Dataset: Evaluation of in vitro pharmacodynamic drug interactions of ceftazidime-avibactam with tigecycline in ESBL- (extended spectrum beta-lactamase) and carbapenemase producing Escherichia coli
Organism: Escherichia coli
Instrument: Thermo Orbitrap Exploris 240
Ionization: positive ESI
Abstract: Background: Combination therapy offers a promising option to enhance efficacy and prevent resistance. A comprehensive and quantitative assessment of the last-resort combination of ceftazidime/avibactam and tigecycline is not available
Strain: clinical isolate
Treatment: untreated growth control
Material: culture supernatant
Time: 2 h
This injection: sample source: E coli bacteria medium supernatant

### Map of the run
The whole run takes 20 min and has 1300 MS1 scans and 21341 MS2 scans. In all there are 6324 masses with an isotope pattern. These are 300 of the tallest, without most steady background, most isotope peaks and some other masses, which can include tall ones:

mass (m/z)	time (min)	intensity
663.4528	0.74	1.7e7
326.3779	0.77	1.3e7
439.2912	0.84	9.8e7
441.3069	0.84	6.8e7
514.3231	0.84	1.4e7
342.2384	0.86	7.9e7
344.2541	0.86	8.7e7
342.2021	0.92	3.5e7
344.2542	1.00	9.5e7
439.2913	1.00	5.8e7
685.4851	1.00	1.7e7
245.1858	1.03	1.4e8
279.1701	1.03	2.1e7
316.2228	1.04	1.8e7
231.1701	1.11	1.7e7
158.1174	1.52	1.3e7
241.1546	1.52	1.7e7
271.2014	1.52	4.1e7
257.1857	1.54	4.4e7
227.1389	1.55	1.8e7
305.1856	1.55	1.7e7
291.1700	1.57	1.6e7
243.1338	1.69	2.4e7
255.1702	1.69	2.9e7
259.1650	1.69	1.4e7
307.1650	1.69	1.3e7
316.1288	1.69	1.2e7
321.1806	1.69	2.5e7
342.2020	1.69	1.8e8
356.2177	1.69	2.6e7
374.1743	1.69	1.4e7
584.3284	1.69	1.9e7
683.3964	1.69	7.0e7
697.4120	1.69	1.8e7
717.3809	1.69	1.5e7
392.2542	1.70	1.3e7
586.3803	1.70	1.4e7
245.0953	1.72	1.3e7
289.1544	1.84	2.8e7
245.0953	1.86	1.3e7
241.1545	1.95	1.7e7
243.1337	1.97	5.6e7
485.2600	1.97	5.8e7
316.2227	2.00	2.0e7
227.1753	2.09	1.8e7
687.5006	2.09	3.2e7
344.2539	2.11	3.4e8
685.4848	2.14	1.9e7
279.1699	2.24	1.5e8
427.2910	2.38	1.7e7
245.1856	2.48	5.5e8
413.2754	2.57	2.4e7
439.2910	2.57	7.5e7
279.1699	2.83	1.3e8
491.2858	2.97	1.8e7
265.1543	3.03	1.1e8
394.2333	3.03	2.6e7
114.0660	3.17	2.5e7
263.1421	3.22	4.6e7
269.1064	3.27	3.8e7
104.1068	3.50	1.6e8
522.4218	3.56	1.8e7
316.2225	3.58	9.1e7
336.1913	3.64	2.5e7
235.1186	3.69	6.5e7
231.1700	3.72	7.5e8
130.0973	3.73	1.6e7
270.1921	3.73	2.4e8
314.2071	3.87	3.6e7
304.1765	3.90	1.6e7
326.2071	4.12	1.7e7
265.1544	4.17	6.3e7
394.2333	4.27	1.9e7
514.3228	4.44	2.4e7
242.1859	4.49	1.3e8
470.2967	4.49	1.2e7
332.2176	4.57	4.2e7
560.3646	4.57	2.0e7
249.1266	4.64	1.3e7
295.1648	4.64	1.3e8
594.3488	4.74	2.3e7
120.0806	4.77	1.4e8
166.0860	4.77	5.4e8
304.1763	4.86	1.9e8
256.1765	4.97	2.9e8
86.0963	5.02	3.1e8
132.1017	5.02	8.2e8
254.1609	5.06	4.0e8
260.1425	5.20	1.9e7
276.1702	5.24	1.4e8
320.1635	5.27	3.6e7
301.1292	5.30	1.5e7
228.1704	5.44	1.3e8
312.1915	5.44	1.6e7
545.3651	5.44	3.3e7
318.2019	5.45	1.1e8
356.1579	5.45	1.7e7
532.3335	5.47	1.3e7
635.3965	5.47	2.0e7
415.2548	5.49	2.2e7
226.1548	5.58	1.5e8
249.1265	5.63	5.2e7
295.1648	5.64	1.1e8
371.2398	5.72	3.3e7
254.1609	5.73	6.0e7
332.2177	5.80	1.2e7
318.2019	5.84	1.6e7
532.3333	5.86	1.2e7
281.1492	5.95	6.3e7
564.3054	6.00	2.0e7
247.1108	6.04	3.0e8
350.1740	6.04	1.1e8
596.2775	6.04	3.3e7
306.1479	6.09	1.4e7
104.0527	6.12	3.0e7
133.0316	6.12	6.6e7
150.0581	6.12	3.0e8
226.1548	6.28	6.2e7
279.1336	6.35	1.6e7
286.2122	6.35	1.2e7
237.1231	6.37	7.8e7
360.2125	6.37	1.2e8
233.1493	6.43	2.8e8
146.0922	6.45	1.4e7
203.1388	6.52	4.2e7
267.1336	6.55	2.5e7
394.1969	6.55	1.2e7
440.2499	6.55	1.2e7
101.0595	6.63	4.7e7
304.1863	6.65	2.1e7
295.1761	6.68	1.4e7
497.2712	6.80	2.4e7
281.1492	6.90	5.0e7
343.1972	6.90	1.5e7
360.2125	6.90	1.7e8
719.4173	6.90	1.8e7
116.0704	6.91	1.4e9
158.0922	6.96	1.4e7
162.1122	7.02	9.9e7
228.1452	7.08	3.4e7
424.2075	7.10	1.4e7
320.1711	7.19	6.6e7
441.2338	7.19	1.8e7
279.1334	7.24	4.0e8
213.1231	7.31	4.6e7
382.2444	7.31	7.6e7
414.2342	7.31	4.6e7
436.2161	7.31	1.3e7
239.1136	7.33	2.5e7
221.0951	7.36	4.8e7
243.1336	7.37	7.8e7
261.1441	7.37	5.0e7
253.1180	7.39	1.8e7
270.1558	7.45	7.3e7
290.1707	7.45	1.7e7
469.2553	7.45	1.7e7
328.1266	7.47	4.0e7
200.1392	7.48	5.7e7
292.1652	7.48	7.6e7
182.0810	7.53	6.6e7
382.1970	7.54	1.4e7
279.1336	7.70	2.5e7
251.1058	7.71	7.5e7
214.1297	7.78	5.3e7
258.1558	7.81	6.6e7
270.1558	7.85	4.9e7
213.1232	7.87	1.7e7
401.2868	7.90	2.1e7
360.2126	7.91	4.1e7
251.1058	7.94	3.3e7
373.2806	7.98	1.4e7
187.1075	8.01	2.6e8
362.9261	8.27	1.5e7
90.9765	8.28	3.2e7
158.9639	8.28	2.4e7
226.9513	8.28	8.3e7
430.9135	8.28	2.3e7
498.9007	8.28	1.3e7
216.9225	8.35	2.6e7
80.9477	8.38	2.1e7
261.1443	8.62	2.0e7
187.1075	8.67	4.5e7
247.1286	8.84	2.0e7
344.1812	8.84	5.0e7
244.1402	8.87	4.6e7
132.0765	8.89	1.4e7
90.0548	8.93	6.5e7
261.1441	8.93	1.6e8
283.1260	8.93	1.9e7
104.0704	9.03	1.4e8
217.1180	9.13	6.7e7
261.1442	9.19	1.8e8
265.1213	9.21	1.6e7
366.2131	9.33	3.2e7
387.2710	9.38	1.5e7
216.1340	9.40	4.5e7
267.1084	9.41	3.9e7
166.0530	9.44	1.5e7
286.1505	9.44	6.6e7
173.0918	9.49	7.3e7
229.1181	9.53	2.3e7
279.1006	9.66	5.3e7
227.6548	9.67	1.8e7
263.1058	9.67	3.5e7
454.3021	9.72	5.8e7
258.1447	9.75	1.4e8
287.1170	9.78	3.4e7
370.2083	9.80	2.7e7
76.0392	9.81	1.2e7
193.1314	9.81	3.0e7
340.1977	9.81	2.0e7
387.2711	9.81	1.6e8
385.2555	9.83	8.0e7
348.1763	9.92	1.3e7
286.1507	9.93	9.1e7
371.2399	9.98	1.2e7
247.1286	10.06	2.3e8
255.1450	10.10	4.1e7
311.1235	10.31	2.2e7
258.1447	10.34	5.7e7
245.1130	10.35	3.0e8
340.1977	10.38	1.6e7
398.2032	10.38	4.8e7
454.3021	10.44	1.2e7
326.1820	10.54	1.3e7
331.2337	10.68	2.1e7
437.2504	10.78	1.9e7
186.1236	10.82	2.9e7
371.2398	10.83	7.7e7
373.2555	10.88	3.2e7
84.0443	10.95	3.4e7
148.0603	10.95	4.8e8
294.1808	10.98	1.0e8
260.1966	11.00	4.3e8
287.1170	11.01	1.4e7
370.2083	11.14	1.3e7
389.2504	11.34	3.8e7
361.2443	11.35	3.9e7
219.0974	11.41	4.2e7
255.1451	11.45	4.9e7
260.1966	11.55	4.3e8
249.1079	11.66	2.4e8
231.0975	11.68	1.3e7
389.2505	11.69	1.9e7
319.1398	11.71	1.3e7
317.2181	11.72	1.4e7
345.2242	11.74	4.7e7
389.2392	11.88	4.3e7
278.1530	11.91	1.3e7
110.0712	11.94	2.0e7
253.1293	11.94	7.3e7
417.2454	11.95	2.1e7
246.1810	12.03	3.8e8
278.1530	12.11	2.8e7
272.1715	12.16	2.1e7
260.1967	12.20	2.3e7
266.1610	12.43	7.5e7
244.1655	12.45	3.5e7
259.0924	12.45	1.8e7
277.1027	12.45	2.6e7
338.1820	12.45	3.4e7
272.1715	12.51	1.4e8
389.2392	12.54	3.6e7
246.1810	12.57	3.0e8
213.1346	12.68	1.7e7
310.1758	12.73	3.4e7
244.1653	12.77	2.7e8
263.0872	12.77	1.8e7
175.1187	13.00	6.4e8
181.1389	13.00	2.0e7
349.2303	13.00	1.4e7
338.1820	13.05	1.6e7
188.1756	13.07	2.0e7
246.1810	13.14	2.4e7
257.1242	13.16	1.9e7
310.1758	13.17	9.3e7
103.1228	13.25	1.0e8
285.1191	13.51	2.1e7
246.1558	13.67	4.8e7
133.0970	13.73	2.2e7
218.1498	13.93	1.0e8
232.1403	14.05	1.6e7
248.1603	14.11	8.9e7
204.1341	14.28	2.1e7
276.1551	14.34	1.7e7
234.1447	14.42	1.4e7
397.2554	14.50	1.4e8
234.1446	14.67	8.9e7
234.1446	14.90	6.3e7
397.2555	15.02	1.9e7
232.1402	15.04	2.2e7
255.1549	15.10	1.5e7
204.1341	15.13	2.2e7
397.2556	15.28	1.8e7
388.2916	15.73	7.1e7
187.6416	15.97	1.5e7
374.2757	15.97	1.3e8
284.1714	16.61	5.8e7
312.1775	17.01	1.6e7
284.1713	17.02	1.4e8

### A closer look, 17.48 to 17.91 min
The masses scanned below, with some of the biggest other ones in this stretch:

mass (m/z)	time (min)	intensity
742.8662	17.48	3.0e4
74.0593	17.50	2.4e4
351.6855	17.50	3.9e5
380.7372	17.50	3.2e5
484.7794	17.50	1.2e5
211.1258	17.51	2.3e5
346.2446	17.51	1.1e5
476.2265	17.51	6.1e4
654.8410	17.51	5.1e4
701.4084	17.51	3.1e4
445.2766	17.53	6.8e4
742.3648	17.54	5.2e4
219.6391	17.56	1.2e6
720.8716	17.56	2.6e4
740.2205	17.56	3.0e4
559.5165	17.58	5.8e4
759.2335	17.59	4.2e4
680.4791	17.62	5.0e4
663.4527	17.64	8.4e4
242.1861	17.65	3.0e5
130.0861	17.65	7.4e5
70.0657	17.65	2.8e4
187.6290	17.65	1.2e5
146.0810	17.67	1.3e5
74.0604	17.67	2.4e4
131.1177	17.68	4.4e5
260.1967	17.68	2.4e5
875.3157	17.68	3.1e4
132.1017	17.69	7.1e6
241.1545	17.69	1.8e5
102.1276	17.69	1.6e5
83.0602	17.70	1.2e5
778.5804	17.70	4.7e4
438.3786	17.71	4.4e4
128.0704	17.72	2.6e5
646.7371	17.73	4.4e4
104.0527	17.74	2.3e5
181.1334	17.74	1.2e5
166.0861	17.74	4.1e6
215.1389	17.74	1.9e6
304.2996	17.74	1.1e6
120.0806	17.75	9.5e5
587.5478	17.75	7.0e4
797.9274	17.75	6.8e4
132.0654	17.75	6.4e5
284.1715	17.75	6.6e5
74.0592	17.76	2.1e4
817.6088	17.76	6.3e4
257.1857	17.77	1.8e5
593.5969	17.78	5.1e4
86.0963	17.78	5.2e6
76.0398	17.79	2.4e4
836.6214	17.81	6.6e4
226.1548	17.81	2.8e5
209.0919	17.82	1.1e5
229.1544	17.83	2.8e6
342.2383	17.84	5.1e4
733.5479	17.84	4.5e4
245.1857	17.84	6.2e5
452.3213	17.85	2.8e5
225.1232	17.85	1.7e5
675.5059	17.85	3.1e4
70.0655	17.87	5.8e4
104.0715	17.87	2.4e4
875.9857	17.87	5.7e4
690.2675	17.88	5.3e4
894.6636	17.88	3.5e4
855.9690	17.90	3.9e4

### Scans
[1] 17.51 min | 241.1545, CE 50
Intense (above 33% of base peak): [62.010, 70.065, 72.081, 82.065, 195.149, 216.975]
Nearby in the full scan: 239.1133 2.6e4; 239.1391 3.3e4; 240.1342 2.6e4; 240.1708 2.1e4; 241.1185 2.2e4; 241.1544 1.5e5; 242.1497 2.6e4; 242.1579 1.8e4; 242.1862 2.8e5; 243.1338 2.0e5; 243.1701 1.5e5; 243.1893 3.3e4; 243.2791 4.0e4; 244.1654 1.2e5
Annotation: Ion formula C12H21N2O3+; adduct and structure open.
Fragment ions: 70.065 = C4H8N+; 72.081 = C4H10N+; 82.065 = C5H8N+; 195.149 = C11H19N2O+

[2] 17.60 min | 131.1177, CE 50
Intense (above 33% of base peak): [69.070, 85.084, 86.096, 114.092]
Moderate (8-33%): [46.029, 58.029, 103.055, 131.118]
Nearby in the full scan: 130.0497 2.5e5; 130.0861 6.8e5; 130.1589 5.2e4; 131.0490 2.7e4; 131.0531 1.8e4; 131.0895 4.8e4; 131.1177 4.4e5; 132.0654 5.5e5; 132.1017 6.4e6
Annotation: C6H15N2O+; most likely C6H14N2O as [M+H]+. No structure assigned.
Fragment ions: 46.029 = CH4NO+; 58.029 = C2H4NO+; 69.070 = C5H9+; 86.096 = C5H12N+; 114.092 = C6H12NO+; 131.118 = precursor
Chance of each structure for C6H14N2O [M+H]+: N-(5-aminopentyl)formamide, NCCCCCNC=O: 0.45; something else: 0.55

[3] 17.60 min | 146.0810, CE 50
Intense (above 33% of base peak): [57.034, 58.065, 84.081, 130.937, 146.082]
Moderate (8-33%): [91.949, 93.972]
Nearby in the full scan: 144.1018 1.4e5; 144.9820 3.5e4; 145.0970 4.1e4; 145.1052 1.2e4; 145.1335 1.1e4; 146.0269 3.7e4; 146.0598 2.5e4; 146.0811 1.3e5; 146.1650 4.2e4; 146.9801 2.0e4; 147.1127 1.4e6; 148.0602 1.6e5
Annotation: Ion formula C6H12NO3+; adduct and structure open.
Fragment ions: 57.034 = C3H5O+; 58.065 = C3H8N+; 84.081 = C5H10N+; 146.082 = precursor

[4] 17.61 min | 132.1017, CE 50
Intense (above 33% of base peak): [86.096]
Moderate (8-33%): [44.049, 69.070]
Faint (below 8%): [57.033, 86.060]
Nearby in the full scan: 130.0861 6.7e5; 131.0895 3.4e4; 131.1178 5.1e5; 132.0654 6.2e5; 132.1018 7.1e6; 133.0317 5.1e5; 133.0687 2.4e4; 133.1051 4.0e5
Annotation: C6H13NO2, [M+H]+: Leucine or an isomer (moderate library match). CC(C)CC(N)C(=O)O The spectrum does not separate it from Norleucine (CCCCC(N)C(=O)O). Class: Carboxylic acids and derivatives.
Fragment ions: 44.049 = C2H6N+; 69.070 = C5H9+; 86.096 = C5H12N+

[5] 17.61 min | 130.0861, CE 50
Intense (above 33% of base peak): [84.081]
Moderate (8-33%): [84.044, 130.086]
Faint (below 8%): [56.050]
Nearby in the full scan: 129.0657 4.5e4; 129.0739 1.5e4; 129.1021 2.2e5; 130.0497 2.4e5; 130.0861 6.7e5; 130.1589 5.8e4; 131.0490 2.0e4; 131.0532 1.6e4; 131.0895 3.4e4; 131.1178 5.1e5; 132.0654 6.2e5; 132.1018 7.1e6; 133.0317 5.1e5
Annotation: Ion formula C6H12NO2+; adduct and structure open. Class: Carboxylic acids and derivatives.
Fragment ions: 56.050 = C3H6N+; 84.044 = C4H6NO+; 84.081 = C5H10N+; 130.086 = precursor

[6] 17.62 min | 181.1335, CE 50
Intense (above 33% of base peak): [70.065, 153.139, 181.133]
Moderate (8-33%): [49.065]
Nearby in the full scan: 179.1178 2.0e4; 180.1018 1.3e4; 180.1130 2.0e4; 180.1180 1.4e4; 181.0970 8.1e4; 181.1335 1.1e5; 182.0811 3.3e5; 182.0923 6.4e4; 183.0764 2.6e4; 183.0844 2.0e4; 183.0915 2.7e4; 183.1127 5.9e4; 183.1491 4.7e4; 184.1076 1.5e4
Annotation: Ion formula C10H17N2O+; adduct and structure open.
Fragment ions: 70.065 = C4H8N+; 153.139 = C9H17N2+; 181.133 = precursor

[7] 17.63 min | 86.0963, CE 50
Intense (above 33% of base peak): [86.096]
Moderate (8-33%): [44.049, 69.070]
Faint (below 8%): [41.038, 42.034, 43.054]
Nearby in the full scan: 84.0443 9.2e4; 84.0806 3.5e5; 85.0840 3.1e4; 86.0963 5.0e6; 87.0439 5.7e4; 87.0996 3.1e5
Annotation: Ion formula C5H12N+; adduct and structure open.
Fragment ions: 41.038 = C3H5+; 42.034 = C2H4N+; 43.054 = C3H7+; 44.049 = C2H6N+; 69.070 = C5H9+; 86.096 = precursor

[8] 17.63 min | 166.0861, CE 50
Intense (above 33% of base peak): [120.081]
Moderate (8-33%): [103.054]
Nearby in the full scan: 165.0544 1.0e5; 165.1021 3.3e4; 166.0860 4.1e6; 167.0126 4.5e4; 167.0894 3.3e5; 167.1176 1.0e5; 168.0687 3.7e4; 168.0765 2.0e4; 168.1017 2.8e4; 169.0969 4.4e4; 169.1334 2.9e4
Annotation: Phenylalanine, C9H11NO2, [M+H]+, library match (level 2). SMILES NC(Cc1ccccc1)C(=O)O. (Organic acids and derivatives / Carboxylic acids and derivatives).
Fragment ions: 103.054 = C8H7+; 120.081 = C8H10N+

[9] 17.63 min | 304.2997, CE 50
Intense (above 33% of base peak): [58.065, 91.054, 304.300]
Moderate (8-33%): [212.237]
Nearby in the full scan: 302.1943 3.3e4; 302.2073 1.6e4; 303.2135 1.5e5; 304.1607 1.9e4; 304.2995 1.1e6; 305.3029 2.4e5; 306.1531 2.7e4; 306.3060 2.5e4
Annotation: [M]+ of C21H38N: Benzododecinium, CCCCCCCCCCCC[N+](C)(C)Cc1ccccc1, or an isomer much like it. Class: Benzene and substituted derivatives.
Fragment ions: 58.065 = C3H8N+; 91.054 = C7H7+; 212.237 = C14H30N+; 304.300 = precursor

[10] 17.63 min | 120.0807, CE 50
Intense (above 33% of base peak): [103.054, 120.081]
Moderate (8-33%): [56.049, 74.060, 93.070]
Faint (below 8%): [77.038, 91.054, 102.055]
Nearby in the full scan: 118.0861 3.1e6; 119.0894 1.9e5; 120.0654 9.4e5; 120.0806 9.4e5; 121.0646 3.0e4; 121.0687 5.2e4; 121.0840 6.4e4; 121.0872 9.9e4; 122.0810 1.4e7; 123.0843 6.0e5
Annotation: Ion formula C8H10N+; adduct and structure open. Possibly formed in the source.
Fragment ions: 56.049 = C3H6N+; 77.038 = C6H5+; 91.054 = C7H7+; 93.070 = C7H9+; 103.054 = C8H7+; 120.081 = precursor

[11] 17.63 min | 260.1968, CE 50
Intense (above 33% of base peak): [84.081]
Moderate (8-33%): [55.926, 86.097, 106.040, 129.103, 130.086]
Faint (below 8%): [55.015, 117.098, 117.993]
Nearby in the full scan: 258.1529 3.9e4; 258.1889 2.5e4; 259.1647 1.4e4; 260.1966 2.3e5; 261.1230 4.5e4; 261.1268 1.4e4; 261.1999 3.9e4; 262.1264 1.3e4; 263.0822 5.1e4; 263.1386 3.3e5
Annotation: C12H26N3O3+; most likely C12H25N3O3 as [M+H]+. No structure assigned. Class: Carboxylic acids and derivatives.
Fragment ions: 84.081 = C5H10N+; 86.097 = C5H12N+; 106.040 = C5H4N3+; 129.103 = C6H13N2O+; 130.086 = C6H12NO2+

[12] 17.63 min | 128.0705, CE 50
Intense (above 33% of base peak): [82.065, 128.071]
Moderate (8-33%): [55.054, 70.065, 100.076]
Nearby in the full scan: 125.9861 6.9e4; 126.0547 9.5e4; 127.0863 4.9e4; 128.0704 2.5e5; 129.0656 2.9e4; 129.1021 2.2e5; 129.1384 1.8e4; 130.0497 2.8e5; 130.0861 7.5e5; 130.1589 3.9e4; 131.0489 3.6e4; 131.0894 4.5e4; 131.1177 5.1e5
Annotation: Ion formula C6H10NO2+; adduct and structure open.
Fragment ions: 55.054 = C4H7+; 70.065 = C4H8N+; 82.065 = C5H8N+; 100.076 = C5H10NO+; 128.071 = precursor
Chance of each structure: O=C(O)C1=NCCCC1 as [M+H]+: 0.31; Isoguvacine, O=C(O)C1=CCNCC1 as [M+H]+: 0.07; O=C(O)C1CCC(O)CN1 as [M+H-H2O]+: 0.04; 4-Methylene-proline, C=C1CNC(C(=O)O)C1 as [M+H]+: 0.04; something else: 0.54

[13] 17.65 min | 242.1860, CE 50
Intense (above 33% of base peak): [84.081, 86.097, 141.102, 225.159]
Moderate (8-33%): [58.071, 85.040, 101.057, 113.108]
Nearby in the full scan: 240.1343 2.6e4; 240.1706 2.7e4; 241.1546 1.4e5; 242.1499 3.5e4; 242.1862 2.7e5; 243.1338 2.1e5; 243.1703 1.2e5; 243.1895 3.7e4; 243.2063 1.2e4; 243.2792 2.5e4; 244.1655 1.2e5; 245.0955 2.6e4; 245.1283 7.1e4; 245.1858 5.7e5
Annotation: C12H24N3O2+; most likely C12H23N3O2 as [M+H]+. No structure assigned.
Fragment ions: 84.081 = C5H10N+; 85.040 = C3H5N2O+; 86.097 = C5H12N+; 113.108 = C6H13N2+; 141.102 = C7H13N2O+; 225.159 = C12H21N2O2+
Chance of each structure for C12H23N3O2 [M+H]+: 3-(4-aminobutyl)-6-(2-methylpropyl)piperazine-2,5-dione, CC(C)CC1NC(=O)C(CCCCN)NC1=O: 0.34; 3-(4-aminobutyl)-6-[(2S)-butan-2-yl]piperazine-2,5-dione, CCC(C)C1NC(=O)C(CCCCN)NC1=O (in silico): 0.12; something else: 0.54

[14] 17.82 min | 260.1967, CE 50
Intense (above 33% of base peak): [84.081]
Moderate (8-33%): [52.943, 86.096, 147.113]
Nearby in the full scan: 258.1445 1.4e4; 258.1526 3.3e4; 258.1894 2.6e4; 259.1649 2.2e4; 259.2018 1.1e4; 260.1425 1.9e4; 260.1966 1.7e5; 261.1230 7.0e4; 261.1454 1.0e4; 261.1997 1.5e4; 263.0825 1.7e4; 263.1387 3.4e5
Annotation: C12H26N3O3+; most likely C12H25N3O3 as [M+H]+. No structure assigned. Class: Carboxylic acids and derivatives.
Fragment ions: 84.081 = C5H10N+; 86.096 = C5H12N+; 147.113 = C6H15N2O2+
Chance of each structure for C12H25N3O3 [M+H]+: leucyllysine, CC(C)CC(N)C(=O)NC(CCCCN)C(=O)O: 0.04; H-Lys-Leu-OH, CC(C)CC(NC(=O)C(N)CCCCN)C(=O)O: 0.03; Lysyl-Isoleucine, CCC(C)C(NC(=O)C(N)CCCCN)C(=O)O: 0.03; something else: 0.90

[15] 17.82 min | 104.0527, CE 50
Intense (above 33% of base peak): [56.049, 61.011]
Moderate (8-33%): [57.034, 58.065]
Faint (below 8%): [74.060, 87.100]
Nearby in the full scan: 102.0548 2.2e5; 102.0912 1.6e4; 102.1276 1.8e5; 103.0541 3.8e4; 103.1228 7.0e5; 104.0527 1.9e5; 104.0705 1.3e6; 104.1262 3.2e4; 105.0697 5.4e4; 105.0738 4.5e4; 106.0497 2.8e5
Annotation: Ion formula C4H10NS+; adduct and structure open. Possibly formed in the source.
Fragment ions: 56.049 = C3H6N+; 58.065 = C3H8N+; 61.011 = C2H5S+

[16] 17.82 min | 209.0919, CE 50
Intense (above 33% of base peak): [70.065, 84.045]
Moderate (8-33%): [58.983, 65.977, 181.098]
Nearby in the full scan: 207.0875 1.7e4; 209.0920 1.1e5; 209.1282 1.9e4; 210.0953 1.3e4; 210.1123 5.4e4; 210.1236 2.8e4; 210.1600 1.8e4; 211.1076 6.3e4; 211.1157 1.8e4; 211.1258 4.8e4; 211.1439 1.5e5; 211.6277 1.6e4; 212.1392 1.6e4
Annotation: Ion formula C10H13N2O3+; adduct and structure open. Class: Carboxylic acids and derivatives.
Fragment ions: 70.065 = C4H8N+; 84.045 = C4H6NO+; 181.098 = C9H13N2O2+
Chance of each structure for C10H14N2O4 [M+H-H2O]+: PyroGlu-Pro, O=C1CCC(C(=O)N2CCCC2C(=O)O)N1: 0.15; something else: 0.85

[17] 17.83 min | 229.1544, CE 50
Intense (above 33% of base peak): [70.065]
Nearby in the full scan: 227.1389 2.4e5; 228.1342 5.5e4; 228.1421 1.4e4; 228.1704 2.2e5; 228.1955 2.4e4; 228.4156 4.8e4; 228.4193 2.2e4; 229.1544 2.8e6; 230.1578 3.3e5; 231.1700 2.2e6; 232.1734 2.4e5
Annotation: Ion formula C11H21N2O3+; adduct and structure open.
Fragment ions: 70.065 = C4H8N+
Chance of each structure for C11H20N2O3 [M+H]+: Pro-ile, CCC(C)C(NC(=O)C1CCCN1)C(=O)O: 0.15; something else: 0.85

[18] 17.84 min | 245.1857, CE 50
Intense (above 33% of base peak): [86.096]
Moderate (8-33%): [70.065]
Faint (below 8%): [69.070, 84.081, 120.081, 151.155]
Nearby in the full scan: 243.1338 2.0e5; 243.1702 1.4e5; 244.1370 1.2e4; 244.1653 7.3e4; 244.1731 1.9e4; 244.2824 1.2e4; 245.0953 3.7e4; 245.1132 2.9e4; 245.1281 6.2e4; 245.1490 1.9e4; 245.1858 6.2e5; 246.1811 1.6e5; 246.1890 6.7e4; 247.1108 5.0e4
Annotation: Tentatively H-Leu-Ile-OH, CCC(C)C(NC(=O)C(N)CC(C)C)C(=O)O or a related isomer (C12H24N2O3, [M+H]+).
Fragment ions: 69.070 = C5H9+; 70.065 = C4H8N+; 84.081 = C5H10N+; 86.096 = C5H12N+; 120.081 = C8H10N+

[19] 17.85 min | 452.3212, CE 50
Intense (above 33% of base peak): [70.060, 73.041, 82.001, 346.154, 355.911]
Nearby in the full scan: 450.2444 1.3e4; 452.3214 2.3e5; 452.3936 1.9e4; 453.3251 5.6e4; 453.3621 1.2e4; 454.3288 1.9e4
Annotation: Best ion formula, uncertain: C22H46NO8+. This scan alone may not settle the call. Some main peaks are unassigned, so the spectrum may be mixed.

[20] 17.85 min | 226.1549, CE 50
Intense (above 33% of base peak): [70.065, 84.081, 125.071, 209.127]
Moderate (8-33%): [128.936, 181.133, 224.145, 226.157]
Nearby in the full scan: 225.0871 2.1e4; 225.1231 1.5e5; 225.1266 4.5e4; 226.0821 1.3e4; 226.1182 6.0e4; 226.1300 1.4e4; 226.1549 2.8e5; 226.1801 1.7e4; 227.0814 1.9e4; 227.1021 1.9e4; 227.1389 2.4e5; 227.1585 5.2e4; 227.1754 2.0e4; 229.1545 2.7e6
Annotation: C11H20N3O2+; most likely C11H19N3O2 as [M+H]+. No structure assigned. Class: Carboxylic acids and derivatives.
Fragment ions: 70.065 = C4H8N+; 84.081 = C5H10N+; 125.071 = C6H9N2O+; 181.133 = C10H17N2O+; 209.127 = C11H17N2O2+; 226.157 = precursor

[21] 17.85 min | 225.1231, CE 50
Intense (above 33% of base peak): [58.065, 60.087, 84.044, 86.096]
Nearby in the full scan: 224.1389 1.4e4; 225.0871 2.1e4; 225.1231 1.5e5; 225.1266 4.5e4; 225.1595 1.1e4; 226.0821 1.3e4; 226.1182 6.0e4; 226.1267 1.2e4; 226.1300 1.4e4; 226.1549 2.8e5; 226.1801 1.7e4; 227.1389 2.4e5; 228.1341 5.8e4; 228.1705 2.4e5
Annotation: Ion formula C11H17N2O3+; adduct and structure open.
Fragment ions: 58.065 = C3H8N+; 84.044 = C4H6NO+; 86.096 = C5H12N+

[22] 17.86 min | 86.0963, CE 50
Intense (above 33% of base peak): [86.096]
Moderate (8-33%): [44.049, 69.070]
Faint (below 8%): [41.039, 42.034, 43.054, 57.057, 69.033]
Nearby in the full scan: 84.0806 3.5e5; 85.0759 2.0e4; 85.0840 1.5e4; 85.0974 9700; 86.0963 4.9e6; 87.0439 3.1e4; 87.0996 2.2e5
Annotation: Ion formula C5H12N+; adduct and structure open.
Fragment ions: 41.039 = C3H5+; 42.034 = C2H4N+; 43.054 = C3H7+; 44.049 = C2H6N+; 69.070 = C5H9+; 86.096 = precursor

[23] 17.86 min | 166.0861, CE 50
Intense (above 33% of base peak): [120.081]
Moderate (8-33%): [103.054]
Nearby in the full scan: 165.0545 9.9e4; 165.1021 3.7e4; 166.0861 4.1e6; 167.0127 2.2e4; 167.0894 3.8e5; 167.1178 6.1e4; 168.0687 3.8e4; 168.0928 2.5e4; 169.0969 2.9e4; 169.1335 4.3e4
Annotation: [M+H]+, C9H11NO2, c1(CC(N)C(=O)O)ccccc1, Phenylalanine [level 2]. (Carboxylic acids and derivatives).
Fragment ions: 103.054 = C8H7+; 120.081 = C8H10N+

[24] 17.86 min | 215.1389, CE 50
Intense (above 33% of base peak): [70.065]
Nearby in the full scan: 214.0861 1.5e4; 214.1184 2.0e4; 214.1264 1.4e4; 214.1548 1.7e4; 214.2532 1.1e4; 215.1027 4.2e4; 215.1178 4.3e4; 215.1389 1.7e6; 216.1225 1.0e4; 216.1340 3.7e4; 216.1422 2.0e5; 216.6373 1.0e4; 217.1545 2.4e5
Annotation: Likely H-Pro-Val-OH, CC(C)C(NC(=O)C1CCCN1)C(=O)O or a close isomer (C10H18N2O3, [M+H]+).
Fragment ions: 70.065 = C4H8N+

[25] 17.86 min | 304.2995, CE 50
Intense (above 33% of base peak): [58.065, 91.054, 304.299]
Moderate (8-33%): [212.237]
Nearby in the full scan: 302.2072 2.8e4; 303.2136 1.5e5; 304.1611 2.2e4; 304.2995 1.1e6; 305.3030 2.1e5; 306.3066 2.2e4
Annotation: Ion formula C21H38N+; adduct and structure open. Class: Benzene and substituted derivatives.
Fragment ions: 58.065 = C3H8N+; 91.054 = C7H7+; 212.237 = C14H30N+; 304.299 = precursor

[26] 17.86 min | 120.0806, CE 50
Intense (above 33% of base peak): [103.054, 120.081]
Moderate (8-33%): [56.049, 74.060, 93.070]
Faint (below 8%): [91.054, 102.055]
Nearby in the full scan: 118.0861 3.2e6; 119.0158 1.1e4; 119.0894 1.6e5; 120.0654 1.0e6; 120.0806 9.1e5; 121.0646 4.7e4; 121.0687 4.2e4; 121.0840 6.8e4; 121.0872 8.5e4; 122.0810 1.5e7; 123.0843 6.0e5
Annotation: Ion formula C8H10N+; adduct and structure open. Possibly formed in the source.
Fragment ions: 56.049 = C3H6N+; 91.054 = C7H7+; 93.070 = C7H9+; 103.054 = C8H7+; 120.081 = precursor

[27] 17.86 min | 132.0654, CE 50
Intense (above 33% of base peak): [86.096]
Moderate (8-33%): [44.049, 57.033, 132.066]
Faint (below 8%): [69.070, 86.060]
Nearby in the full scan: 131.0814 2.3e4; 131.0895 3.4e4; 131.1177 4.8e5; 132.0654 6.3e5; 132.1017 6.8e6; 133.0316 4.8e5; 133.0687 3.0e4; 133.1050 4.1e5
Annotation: Ion formula C5H10NO3+; adduct and structure open. Some main peaks are unassigned, so the spectrum may be mixed. The spectrum may be mixed.

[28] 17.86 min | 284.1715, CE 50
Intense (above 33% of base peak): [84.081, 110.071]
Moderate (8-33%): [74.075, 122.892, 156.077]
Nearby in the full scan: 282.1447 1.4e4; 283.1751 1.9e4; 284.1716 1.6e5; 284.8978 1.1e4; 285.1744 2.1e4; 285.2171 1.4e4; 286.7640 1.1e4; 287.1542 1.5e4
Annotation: Likely lysylhistidine, NCCCCC(N)C(=O)NC(Cc1cnc[nH]1)C(=O)O or a close isomer (C12H21N5O3, [M+H]+). Class: Carboxylic acids and derivatives.
Fragment ions: 84.081 = C5H10N+; 110.071 = C5H8N3+; 156.077 = C6H10N3O2+

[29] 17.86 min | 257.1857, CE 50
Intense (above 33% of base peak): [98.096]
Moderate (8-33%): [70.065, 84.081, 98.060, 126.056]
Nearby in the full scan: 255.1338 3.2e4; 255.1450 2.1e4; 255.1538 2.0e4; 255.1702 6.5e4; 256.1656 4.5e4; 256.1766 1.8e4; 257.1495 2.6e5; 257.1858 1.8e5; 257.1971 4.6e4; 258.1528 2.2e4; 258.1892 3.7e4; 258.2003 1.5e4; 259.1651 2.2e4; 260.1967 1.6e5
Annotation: Best ion formula, uncertain: C13H25N2O3+. The spectrum may be mixed.
Fragment ions: 70.065 = C4H8N+; 84.081 = C5H10N+; 98.060 = C5H8NO+; 98.096 = C6H12N+; 126.056 = C6H8NO2+

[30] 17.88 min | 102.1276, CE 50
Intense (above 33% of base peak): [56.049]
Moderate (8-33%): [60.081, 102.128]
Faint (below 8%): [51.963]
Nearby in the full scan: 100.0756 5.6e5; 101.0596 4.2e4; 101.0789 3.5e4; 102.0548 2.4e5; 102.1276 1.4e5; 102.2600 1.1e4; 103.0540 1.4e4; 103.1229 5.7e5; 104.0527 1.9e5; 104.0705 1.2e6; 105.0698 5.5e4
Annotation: C6H16N+; most likely C6H15N as [M+H]+. No structure assigned. The spectrum may be mixed.

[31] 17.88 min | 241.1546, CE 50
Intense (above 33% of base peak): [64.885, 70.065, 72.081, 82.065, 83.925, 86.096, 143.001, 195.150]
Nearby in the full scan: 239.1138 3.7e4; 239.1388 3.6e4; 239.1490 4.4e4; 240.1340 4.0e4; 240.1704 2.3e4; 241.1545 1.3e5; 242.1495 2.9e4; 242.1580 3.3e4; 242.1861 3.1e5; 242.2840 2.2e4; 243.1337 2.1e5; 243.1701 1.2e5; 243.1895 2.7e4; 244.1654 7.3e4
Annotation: C12H21N2O3+; most likely C12H20N2O3 as [M+H]+. No structure assigned. Class: Carboxylic acids and derivatives.
Fragment ions: 70.065 = C4H8N+; 72.081 = C4H10N+; 82.065 = C5H8N+; 86.096 = C5H12N+; 195.150 = C11H19N2O+

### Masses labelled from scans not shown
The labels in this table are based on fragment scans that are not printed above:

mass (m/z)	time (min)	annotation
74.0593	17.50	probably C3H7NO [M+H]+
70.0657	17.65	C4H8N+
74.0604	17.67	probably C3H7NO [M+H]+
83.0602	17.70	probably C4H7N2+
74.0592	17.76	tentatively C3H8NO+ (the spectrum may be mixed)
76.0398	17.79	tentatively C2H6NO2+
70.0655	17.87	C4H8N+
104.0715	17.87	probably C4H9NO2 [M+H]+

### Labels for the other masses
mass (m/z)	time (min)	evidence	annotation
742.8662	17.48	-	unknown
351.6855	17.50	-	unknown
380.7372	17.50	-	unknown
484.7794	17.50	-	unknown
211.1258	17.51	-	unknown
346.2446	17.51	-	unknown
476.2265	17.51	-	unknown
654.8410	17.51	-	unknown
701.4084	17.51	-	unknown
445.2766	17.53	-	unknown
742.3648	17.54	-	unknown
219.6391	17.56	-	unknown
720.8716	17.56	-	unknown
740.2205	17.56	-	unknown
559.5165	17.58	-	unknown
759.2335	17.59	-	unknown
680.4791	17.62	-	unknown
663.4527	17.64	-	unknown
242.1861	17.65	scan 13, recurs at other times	probably C12H23N3O2 [M+H]+ (perhaps background, or a peak's tail)
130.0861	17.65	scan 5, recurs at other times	C6H12NO2+ (perhaps background, or a peak's tail)
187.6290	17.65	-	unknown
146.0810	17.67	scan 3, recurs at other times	C6H12NO3+ (perhaps background, or a peak's tail)
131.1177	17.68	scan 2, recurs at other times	probably C6H14N2O [M+H]+ (perhaps background, or a peak's tail)
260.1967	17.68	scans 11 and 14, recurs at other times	probably C12H25N3O3 [M+H]+ (perhaps background, or a peak's tail)
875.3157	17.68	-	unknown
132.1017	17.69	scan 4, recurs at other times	tentatively Leucine or an isomer, C6H13NO2 [M+H]+ (perhaps background, or a peak's tail)
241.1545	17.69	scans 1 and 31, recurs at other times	probably C12H20N2O3 [M+H]+ (perhaps background, or a peak's tail)
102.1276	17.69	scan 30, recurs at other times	probably C6H15N [M+H]+ (the spectrum may be mixed) (perhaps background, or a peak's tail)
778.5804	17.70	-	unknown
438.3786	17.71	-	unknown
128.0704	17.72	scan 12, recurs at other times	C6H10NO2+ (perhaps background, or a peak's tail)
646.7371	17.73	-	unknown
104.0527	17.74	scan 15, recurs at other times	C4H10NS+ (perhaps background, or a peak's tail)
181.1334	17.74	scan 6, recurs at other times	C10H17N2O+ (perhaps background, or a peak's tail)
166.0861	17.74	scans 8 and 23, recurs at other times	putatively Phenylalanine, C9H11NO2 [M+H]+ (perhaps background, or a peak's tail)
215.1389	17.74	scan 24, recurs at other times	likely H-Pro-Val-OH or an isomer, C10H18N2O3 [M+H]+ (perhaps background, or a peak's tail)
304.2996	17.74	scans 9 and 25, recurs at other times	Benzododecinium or an isomer, C21H38N [M]+, usually a lab contaminant (perhaps background, or a peak's tail)
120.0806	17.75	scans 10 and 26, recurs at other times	C8H10N+ (perhaps background, or a peak's tail)
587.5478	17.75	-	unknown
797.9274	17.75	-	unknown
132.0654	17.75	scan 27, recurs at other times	probably C5H10NO3+ (the spectrum may be mixed) (perhaps background, or a peak's tail)
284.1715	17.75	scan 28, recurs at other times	likely lysylhistidine or an isomer, C12H21N5O3 [M+H]+ (perhaps background, or a peak's tail)
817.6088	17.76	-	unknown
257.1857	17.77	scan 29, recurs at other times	tentatively C13H25N2O3+ (the spectrum may be mixed) (perhaps background, or a peak's tail)
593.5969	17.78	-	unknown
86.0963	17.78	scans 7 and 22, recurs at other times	C5H12N+ (perhaps background, or a peak's tail)
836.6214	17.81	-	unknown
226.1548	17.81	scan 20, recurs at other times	probably C11H19N3O2 [M+H]+ (perhaps background, or a peak's tail)
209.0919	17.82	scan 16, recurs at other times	C10H13N2O3+ (perhaps background, or a peak's tail)
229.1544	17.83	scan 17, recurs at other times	C11H21N2O3+ (perhaps background, or a peak's tail)
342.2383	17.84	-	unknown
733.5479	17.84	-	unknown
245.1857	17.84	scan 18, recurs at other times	tentatively H-Leu-Ile-OH or an isomer, C12H24N2O3 [M+H]+ (perhaps background, or a peak's tail)
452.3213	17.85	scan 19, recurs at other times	tentatively C22H46NO8+ (the spectrum may be mixed) (perhaps background, or a peak's tail)
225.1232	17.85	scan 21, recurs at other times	C11H17N2O3+ (perhaps background, or a peak's tail)
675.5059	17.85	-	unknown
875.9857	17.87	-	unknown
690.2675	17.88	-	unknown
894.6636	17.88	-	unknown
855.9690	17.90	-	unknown